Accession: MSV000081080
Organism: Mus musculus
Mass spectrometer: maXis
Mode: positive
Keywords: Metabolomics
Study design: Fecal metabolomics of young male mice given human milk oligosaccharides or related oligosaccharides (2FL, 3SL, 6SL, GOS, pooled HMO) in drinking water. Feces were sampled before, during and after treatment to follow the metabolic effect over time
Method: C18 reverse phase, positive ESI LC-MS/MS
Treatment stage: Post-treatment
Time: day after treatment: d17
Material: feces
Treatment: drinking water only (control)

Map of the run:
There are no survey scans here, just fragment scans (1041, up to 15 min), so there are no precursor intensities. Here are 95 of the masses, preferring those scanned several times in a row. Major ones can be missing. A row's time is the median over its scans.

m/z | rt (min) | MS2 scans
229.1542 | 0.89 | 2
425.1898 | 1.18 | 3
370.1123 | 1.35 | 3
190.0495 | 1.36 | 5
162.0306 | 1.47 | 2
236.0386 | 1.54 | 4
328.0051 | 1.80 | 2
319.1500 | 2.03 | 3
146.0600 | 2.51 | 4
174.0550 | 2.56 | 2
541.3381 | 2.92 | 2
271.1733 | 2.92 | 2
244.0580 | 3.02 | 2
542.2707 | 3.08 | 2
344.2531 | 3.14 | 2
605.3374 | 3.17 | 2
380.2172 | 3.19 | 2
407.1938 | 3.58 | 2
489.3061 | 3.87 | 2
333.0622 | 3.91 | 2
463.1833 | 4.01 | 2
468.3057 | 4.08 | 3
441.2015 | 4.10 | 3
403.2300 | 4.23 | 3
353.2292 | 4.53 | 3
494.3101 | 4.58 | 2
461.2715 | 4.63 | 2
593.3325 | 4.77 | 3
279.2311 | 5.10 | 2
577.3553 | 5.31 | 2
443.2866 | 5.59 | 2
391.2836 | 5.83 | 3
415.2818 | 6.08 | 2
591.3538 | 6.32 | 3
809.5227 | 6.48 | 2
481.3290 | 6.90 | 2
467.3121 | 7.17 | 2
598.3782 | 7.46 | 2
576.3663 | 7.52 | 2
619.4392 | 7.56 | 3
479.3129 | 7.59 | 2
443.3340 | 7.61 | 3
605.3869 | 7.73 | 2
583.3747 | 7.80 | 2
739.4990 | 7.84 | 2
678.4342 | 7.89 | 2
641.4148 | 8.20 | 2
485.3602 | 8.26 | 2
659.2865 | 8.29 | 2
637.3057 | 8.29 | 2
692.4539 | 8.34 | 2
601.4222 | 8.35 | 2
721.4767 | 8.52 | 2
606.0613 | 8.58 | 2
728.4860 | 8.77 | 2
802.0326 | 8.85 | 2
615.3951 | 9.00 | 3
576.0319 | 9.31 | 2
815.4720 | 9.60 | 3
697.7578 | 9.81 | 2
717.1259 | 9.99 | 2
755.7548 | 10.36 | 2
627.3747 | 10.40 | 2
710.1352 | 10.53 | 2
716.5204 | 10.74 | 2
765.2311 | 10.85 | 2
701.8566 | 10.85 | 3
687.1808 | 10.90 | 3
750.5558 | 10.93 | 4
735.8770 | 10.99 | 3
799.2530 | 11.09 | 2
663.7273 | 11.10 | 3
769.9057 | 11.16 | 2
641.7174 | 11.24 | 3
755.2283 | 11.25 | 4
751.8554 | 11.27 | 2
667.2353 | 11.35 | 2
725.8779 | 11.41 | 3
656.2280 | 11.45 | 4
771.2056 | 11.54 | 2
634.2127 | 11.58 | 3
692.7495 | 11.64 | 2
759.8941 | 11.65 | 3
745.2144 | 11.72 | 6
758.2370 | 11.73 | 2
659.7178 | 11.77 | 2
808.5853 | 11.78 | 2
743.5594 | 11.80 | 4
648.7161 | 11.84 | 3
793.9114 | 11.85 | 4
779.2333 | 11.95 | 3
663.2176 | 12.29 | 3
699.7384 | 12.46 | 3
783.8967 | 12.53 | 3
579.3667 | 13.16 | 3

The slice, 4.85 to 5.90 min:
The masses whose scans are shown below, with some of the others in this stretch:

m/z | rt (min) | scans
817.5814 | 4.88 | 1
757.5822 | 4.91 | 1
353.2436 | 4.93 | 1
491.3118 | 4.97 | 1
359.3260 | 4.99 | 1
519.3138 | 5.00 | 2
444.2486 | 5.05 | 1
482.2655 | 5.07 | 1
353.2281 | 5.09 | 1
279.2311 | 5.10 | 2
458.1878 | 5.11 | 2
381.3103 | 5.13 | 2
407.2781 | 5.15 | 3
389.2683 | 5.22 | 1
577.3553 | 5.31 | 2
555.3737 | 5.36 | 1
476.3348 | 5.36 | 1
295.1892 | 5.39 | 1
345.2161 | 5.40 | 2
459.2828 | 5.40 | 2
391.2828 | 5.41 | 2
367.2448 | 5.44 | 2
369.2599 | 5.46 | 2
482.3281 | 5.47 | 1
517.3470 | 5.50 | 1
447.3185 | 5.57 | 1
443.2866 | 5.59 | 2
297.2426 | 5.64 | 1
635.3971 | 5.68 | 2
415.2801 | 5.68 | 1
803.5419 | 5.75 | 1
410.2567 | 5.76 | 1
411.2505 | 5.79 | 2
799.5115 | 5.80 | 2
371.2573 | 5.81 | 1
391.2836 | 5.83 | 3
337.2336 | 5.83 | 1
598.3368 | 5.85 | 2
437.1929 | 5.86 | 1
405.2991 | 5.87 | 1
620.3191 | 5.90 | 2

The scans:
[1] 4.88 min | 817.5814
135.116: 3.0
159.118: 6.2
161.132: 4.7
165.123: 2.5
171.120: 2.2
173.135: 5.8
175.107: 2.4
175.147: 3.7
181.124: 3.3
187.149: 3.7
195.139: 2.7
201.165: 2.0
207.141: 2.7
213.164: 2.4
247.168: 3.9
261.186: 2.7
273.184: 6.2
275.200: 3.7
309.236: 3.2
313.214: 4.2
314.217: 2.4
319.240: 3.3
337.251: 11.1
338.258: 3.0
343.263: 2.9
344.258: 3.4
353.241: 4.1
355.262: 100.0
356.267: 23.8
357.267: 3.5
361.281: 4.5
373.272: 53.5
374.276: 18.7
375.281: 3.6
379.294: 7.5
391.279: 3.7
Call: Ion formula C48H81O10+; adduct and structure open. (p = 1.00). Likely class: Steroids and steroid derivatives.
Fragment ions:
- 373.272 C24H37O3+
- 355.262 C24H35O2+
- 337.251 C24H33O+
- 313.214 C21H29O2+
- 273.184 C18H25O2+
- 161.132 C12H17+
- 159.118 C12H15+

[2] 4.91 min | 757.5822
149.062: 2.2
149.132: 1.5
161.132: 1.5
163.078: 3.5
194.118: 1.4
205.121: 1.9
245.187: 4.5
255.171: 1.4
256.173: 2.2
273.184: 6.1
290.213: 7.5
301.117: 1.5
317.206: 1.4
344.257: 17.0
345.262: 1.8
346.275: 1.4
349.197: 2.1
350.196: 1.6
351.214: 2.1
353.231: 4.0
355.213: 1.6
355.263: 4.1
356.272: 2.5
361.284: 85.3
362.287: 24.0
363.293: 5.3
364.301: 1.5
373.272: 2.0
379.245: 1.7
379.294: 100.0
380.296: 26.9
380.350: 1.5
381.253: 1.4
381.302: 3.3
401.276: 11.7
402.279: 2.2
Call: Tentative composition C44H77N4O6+. (p = 0.58).
Fragment ions:
- 401.276 C19H37N4O5+
- 355.263 C24H35O2+
- 290.213 C18H28NO2+
- 273.184 C18H25O2+
- 245.187 C12H25N2O3+

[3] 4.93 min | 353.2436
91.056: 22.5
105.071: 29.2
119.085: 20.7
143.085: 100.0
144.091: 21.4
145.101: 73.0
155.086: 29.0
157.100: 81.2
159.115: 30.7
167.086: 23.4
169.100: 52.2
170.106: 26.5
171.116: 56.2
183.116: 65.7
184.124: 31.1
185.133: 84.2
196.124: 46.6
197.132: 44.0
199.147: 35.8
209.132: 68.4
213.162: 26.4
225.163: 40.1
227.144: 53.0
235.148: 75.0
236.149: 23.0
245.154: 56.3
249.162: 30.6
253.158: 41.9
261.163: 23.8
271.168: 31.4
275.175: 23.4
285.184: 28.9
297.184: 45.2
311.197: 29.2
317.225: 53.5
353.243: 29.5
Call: The ion is best explained as C19H33N2O4+.
Fragment ions:
- 353.243 precursor
- 311.197 C16H27N2O4+ (loss of C3H6)
- 275.175 C16H23N2O2+
- 271.168 C18H23O2+
- 253.158 C18H21O+
- 249.162 C14H21N2O2+
- 245.154 C16H21O2+
- 235.148 C18H19+
- 227.144 C16H19O+
- 225.163 C17H21+
- 209.132 C16H17+
- 185.133 C14H17+
- 183.116 C14H15+
- 171.116 C13H15+
- 169.100 C13H13+
- 167.086 C13H11+
- 157.100 C12H13+
- 155.086 C12H11+
- 145.101 C11H13+
- 143.085 C11H11+
- 119.085 C9H11+

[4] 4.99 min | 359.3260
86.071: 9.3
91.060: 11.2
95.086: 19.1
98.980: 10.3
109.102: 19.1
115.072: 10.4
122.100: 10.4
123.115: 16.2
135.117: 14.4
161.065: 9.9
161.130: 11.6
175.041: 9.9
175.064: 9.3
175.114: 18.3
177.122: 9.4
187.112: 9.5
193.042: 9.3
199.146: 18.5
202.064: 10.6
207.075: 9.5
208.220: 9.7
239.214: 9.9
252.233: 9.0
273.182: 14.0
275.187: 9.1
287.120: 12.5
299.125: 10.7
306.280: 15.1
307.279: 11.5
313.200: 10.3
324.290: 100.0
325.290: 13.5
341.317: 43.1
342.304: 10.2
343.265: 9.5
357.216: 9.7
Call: Tentative composition C20H43N2O3+. (p = 0.55).
Fragment ions:
- 341.317 C20H41N2O2+ (loss of H2O)
- 324.290 C20H38NO2+ (loss of H2O + NH3)
- 306.280 C20H36NO+ (loss of 2 H2O + NH3)
- 177.122 C7H17N2O3+
- 135.117 C10H15+
- 109.102 C8H13+
- 95.086 C7H11+

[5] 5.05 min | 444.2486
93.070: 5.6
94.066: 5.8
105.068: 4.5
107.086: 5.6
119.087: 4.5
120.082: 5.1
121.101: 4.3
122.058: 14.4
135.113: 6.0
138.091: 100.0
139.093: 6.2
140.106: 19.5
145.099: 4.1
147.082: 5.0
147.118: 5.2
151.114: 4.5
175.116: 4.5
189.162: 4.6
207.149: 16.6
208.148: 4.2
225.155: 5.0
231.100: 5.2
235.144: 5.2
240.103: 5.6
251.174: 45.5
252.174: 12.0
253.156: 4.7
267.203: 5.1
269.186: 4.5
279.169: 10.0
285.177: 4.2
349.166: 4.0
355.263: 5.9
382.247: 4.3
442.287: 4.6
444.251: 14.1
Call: Fragments with one fitting formula: 147.118 C11H15+, 107.086 C8H11+, 94.066 C6H8N+, 93.070 C7H9+.

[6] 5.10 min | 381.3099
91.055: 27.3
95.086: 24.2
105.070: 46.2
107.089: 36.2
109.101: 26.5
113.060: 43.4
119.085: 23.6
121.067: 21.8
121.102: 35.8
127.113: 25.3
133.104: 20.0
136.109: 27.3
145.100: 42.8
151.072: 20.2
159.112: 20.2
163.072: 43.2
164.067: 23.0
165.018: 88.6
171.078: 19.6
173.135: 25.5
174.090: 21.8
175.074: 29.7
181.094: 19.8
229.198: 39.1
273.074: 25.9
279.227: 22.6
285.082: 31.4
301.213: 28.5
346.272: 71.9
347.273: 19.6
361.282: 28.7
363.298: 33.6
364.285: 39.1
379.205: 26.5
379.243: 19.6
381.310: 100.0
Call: Tentative composition C22H41N2O3+. A better scan would help confirm this.

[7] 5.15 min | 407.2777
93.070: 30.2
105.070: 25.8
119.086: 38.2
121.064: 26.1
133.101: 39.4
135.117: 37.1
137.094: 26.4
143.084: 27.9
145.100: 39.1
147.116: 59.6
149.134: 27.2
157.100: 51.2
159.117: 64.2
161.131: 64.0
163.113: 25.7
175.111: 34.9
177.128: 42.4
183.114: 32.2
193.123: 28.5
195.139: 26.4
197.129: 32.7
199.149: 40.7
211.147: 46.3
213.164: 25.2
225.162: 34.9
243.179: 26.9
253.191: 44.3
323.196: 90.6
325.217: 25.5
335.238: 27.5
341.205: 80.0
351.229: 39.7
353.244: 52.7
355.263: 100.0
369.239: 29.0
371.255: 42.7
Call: Ion C24H39O5+, likely [M+H]+ of C24H38O5; structure open.

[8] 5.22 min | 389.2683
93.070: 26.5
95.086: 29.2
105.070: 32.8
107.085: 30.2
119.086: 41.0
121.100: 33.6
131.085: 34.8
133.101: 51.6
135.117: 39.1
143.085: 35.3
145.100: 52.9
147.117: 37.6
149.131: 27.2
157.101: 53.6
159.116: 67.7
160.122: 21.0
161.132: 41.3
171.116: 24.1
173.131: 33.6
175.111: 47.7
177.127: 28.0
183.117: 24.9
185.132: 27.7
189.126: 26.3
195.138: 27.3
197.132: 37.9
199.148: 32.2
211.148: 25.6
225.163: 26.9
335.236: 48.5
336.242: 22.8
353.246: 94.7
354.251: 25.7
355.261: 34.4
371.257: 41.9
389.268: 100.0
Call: Ion formula C24H37O4+; adduct and structure open. (p = 1.00). Likely class: Steroids and steroid derivatives.
Fragment ions:
- 389.268 precursor
- 371.257 C24H35O3+ (loss of H2O)
- 353.246 C24H33O2+ (loss of 2 H2O)
- 335.236 C24H31O+ (loss of 3 H2O)
- 225.163 C17H21+
- 211.148 C16H19+
- 199.148 C15H19+
- 197.132 C15H17+
- 195.138 C12H19O2+
- 189.126 C13H17O+
- 185.132 C14H17+
- 183.117 C14H15+
- 177.127 C12H17O+
- 175.111 C12H15O+
- 173.131 C13H17+
- 171.116 C13H15+
- 161.132 C12H17+
- 159.116 C12H15+
- 157.101 C12H13+
- 149.131 C11H17+
- 147.117 C11H15+
- 145.100 C11H13+
- 143.085 C11H11+
- 135.117 C10H15+
- 133.101 C10H13+
- 131.085 C10H11+
- 121.100 C9H13+
- 119.086 C9H11+
- 107.085 C8H11+
- 105.070 C8H9+
- 95.086 C7H11+
- 93.070 C7H9+

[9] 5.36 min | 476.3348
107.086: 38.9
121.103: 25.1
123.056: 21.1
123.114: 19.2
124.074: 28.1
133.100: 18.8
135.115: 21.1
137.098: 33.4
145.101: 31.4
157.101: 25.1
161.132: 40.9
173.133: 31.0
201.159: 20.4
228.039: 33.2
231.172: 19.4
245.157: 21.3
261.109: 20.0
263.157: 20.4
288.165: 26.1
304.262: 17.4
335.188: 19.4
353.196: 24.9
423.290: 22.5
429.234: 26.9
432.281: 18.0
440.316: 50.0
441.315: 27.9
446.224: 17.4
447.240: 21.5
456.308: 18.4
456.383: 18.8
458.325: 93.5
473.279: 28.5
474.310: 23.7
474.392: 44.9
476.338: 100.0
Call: Tentative composition C28H46NO5+.

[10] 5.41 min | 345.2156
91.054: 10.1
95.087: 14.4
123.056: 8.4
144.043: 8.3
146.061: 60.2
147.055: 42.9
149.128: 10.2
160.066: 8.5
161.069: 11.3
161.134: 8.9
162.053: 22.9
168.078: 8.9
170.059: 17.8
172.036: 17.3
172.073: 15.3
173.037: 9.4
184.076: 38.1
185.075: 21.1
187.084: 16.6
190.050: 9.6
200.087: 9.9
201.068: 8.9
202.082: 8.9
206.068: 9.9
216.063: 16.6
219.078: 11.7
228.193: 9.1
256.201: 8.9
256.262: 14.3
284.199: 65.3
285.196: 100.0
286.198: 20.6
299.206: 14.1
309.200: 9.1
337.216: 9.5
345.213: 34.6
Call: Losses from the precursor: C2H4O2 to 285.196. Fragments with one fitting formula: 161.134 C12H17+, 95.087 C7H11+, 91.054 C7H7+. Tentative formulas, best first: C15H29N4O5+, score 0.22.

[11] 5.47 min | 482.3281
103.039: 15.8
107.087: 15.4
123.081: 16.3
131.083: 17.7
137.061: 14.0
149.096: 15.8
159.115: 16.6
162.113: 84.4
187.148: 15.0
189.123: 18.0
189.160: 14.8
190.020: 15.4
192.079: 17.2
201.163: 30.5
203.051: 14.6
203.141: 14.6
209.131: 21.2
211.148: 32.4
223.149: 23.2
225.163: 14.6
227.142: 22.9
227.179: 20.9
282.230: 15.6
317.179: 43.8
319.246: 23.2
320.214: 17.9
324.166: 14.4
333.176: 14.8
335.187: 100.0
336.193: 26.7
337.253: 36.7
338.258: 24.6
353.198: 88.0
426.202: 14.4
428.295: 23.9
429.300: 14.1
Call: Ion C27H48NO4S+, likely [M+H]+ of C27H47NO4S; structure open. (p = 0.87). Likely class: Steroids and steroid derivatives. A better scan would help confirm this.
Chance of each structure for C27H47NO4S [M+H]+:
- CSCCNC(=O)CCC(C)C1CCC2C3C(O)CC4CC(O)CCC4(C)C3CC(O)C12C: 42%
- CSCCNC(=O)CCC(C)C1CCC2C3C(O)C(O)C4CC(O)CCC4(C)C3CCC12C: 8%
- none of these: 50%
Fragment ions:
- 429.300 C24H45O4S+ (loss of C3H3N)
- 337.253 C24H33O+
- 319.246 C21H35S+
- 317.179 C16H29O4S+
- 227.179 C17H23+
- 227.142 C16H19O+
- 225.163 C17H21+
- 223.149 C17H19+
- 211.148 C16H19+
- 209.131 C16H17+
- 201.163 C15H21+
- 192.079 C14H10N+
- 187.148 C14H19+
- 162.113 C7H16NO3+
- 159.115 C12H15+
- 149.096 C10H13O+
- 123.081 C8H11O+
- 107.087 C8H11+
- 103.039 C4H7O3+

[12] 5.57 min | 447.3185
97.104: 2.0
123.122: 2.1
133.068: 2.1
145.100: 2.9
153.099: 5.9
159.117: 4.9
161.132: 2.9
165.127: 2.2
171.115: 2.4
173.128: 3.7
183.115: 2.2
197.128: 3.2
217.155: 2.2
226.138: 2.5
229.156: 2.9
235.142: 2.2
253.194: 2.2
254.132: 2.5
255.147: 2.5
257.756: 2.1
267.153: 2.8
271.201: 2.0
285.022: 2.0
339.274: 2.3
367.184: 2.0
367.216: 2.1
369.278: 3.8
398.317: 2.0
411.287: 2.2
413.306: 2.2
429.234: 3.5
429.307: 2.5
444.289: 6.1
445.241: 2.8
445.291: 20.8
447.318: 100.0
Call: Losses from the precursor: H2O to 429.307. Fragments with one fitting formula: 159.117 C12H15+.

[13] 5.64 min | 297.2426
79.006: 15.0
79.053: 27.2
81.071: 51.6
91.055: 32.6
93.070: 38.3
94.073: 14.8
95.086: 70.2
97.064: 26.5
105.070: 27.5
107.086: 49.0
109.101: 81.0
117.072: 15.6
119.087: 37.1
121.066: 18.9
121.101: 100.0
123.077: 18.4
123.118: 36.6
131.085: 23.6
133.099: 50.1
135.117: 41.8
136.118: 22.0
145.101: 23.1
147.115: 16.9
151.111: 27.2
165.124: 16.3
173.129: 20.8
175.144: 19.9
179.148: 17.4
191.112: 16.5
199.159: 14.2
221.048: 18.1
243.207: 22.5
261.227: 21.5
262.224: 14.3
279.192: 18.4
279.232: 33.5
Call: Ion formula C18H33O3+; adduct and structure open. (p = 0.99).
Fragment ions:
- 279.232 C18H31O2+ (loss of H2O)
- 151.111 C10H15O+
- 145.101 C11H13+
- 135.117 C10H15+
- 131.085 C10H11+
- 123.118 C9H15+
- 121.101 C9H13+
- 121.066 C8H9O+
- 109.101 C8H13+
- 107.086 C8H11+
- 105.070 C8H9+
- 97.064 C6H9O+
- 95.086 C7H11+
- 93.070 C7H9+
- 91.055 C7H7+
- 79.053 C6H7+

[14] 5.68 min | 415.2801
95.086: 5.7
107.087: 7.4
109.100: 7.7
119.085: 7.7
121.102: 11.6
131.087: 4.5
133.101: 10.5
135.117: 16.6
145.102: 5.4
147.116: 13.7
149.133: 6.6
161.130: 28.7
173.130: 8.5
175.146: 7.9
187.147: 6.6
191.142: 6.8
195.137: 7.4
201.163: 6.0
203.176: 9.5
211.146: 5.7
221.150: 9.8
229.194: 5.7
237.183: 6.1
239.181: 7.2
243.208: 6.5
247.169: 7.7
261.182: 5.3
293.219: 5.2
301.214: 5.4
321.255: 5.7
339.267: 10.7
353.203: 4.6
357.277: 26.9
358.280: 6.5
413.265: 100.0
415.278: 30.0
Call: Ion formula C24H40NaO4+; adduct and structure open. (p = 1.00). Likely class: Steroids and steroid derivatives.
Fragment ions:
- 415.278 precursor
- 301.214 C18H30NaO2+
- 261.182 C15H26NaO2+
- 247.169 C16H23O2+
- 221.150 C12H22NaO2+
- 149.133 C11H17+
- 147.116 C11H15+
- 145.102 C11H13+
- 135.117 C10H15+
- 133.101 C10H13+
- 121.102 C9H13+
- 119.085 C9H11+
- 107.087 C8H11+
- 95.086 C7H11+

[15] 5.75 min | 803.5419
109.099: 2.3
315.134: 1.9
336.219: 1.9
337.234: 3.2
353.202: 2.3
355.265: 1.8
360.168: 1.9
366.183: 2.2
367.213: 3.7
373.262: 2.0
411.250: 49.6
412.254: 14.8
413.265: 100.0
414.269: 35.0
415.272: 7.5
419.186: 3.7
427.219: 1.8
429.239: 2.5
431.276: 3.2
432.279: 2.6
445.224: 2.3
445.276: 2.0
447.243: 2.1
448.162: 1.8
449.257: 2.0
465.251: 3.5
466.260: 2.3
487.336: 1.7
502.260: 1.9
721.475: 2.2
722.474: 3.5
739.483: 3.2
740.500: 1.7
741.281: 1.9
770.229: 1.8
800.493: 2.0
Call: Ion formula C48H76NaO8+; adduct and structure open. (p = 1.00) Likely class: Steroids and steroid derivatives.

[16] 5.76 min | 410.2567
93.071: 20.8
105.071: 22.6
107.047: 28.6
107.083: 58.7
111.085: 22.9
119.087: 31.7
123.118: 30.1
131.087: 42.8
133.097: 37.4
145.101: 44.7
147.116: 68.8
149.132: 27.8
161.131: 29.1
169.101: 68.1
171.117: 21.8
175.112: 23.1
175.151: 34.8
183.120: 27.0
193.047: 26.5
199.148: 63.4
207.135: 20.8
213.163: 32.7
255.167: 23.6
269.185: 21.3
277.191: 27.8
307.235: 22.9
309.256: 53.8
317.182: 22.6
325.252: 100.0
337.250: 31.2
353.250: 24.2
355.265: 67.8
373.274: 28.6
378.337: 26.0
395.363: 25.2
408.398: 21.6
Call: Fragments with one fitting formula: 171.117 C13H15+, 169.101 C13H13+, 145.101 C11H13+, 131.087 C10H11+, 123.118 C9H15+, 119.087 C9H11+, 105.071 C8H9+, 93.071 C7H9+.

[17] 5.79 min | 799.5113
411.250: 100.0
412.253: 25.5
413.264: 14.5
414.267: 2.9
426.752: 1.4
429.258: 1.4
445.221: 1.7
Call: Ion formula C48H72NaO8+; adduct and structure open. (p = 1.00). Likely class: Steroids and steroid derivatives.
Fragment ions:
- 413.264 C24H38NaO4+

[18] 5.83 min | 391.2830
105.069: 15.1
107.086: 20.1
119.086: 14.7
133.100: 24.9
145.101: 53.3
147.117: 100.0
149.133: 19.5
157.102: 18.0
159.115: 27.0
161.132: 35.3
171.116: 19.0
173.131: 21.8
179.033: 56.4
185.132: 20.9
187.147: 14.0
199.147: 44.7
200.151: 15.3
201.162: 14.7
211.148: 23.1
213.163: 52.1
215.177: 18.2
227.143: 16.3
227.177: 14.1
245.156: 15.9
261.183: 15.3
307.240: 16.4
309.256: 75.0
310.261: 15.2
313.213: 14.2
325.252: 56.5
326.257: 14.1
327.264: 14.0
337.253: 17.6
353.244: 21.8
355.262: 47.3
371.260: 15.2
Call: [M+H]+ of C24H38O4. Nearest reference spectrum 12-Ketolithocholic acid, CC(CCC(=O)O)C1CCC2C3CCC4CC(O)CCC4(C)C3CC(=O)C12C; the fit is partial, so an isomer is as likely.
Fragment ions:
- 355.262 C24H35O2+ (loss of 2 H2O)
- 337.253 C24H33O+ (loss of 3 H2O)
- 309.256 C23H33+
- 261.183 C17H25O2+
- 245.156 C16H21O2+
- 213.163 C16H21+
- 211.148 C16H19+
- 199.147 C15H19+
- 187.147 C14H19+
- 185.132 C14H17+
- 171.116 C13H15+
- 161.132 C12H17+
- 157.102 C12H13+
- 149.133 C11H17+
- 147.117 C11H15+
- 145.101 C11H13+
- 133.100 C10H13+
- 119.086 C9H11+
- 107.086 C8H11+
- 105.069 C8H9+

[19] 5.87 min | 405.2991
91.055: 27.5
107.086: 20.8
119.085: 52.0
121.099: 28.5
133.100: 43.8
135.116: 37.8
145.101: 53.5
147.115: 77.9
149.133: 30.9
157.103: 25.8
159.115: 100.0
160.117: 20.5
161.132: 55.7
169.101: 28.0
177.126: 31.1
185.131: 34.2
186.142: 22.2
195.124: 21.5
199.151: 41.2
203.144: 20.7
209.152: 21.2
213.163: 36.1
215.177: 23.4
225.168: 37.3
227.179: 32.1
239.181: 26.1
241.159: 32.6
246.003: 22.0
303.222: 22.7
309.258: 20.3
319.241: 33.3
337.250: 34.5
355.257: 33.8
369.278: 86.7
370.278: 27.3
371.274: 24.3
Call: Ion formula C25H41O4+; adduct and structure open. (p = 1.00). Likely class: Steroids and steroid derivatives.
Fragment ions:
- 369.278 C25H37O2+ (loss of 2 H2O)
- 337.250 C24H33O+
- 319.241 C24H31+
- 309.258 C23H33+
- 227.179 C17H23+
- 213.163 C16H21+
- 209.152 C13H21O2+
- 203.144 C14H19O+
- 169.101 C13H13+
- 161.132 C12H17+
- 149.133 C11H17+
- 145.101 C11H13+
- 135.116 C10H15+
- 133.100 C10H13+
- 119.085 C9H11+
- 107.086 C8H11+
- 91.055 C7H7+

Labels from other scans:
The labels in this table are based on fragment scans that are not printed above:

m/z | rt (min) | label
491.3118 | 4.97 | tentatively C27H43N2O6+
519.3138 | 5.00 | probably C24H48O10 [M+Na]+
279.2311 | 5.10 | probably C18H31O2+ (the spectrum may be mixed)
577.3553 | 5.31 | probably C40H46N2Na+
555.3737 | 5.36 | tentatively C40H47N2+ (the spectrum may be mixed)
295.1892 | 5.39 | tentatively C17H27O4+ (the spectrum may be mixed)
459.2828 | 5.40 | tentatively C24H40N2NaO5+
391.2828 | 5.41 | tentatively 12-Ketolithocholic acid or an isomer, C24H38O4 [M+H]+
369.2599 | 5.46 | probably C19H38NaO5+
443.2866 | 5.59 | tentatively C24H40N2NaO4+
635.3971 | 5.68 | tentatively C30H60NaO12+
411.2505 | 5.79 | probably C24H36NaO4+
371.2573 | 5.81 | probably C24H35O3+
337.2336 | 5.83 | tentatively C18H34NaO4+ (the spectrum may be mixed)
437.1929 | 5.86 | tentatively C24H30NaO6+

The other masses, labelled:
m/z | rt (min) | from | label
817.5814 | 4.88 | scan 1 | C48H81O10+
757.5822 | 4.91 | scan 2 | tentatively C44H77N4O6+
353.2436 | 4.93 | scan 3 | C19H33N2O4+
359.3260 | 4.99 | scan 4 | tentatively C20H43N2O3+
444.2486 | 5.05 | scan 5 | no label
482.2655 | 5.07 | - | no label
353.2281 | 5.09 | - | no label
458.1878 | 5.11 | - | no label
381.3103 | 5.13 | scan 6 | tentatively C22H41N2O3+
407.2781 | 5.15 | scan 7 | probably C24H38O5 [M+H]+
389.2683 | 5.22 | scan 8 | C24H37O4+
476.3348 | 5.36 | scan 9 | tentatively C28H46NO5+
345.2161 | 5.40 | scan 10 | no label
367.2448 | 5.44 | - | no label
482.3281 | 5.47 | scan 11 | probably C27H47NO4S [M+H]+
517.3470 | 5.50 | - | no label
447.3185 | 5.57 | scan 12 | no label
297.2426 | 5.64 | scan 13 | C18H33O3+
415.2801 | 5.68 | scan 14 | C24H40NaO4+
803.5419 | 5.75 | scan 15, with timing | probably [2M+Na]+ of the molecule that gives 391.2836 (tentatively 12-Ketolithocholic acid or an isomer)
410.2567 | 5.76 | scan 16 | no label
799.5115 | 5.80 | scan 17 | C48H72NaO8+
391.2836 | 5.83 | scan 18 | tentatively 12-Ketolithocholic acid or an isomer, C24H38O4 [M+H]+
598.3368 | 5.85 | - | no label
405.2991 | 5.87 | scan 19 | C25H41O4+
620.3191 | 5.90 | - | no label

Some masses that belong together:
- At 5.83 min, 2 masses probably come from one molecule, tentatively 12-Ketolithocholic acid or an isomer (C24H38O4): 391.2836 [M+H]+ and 803.5419 [2M+Na]+.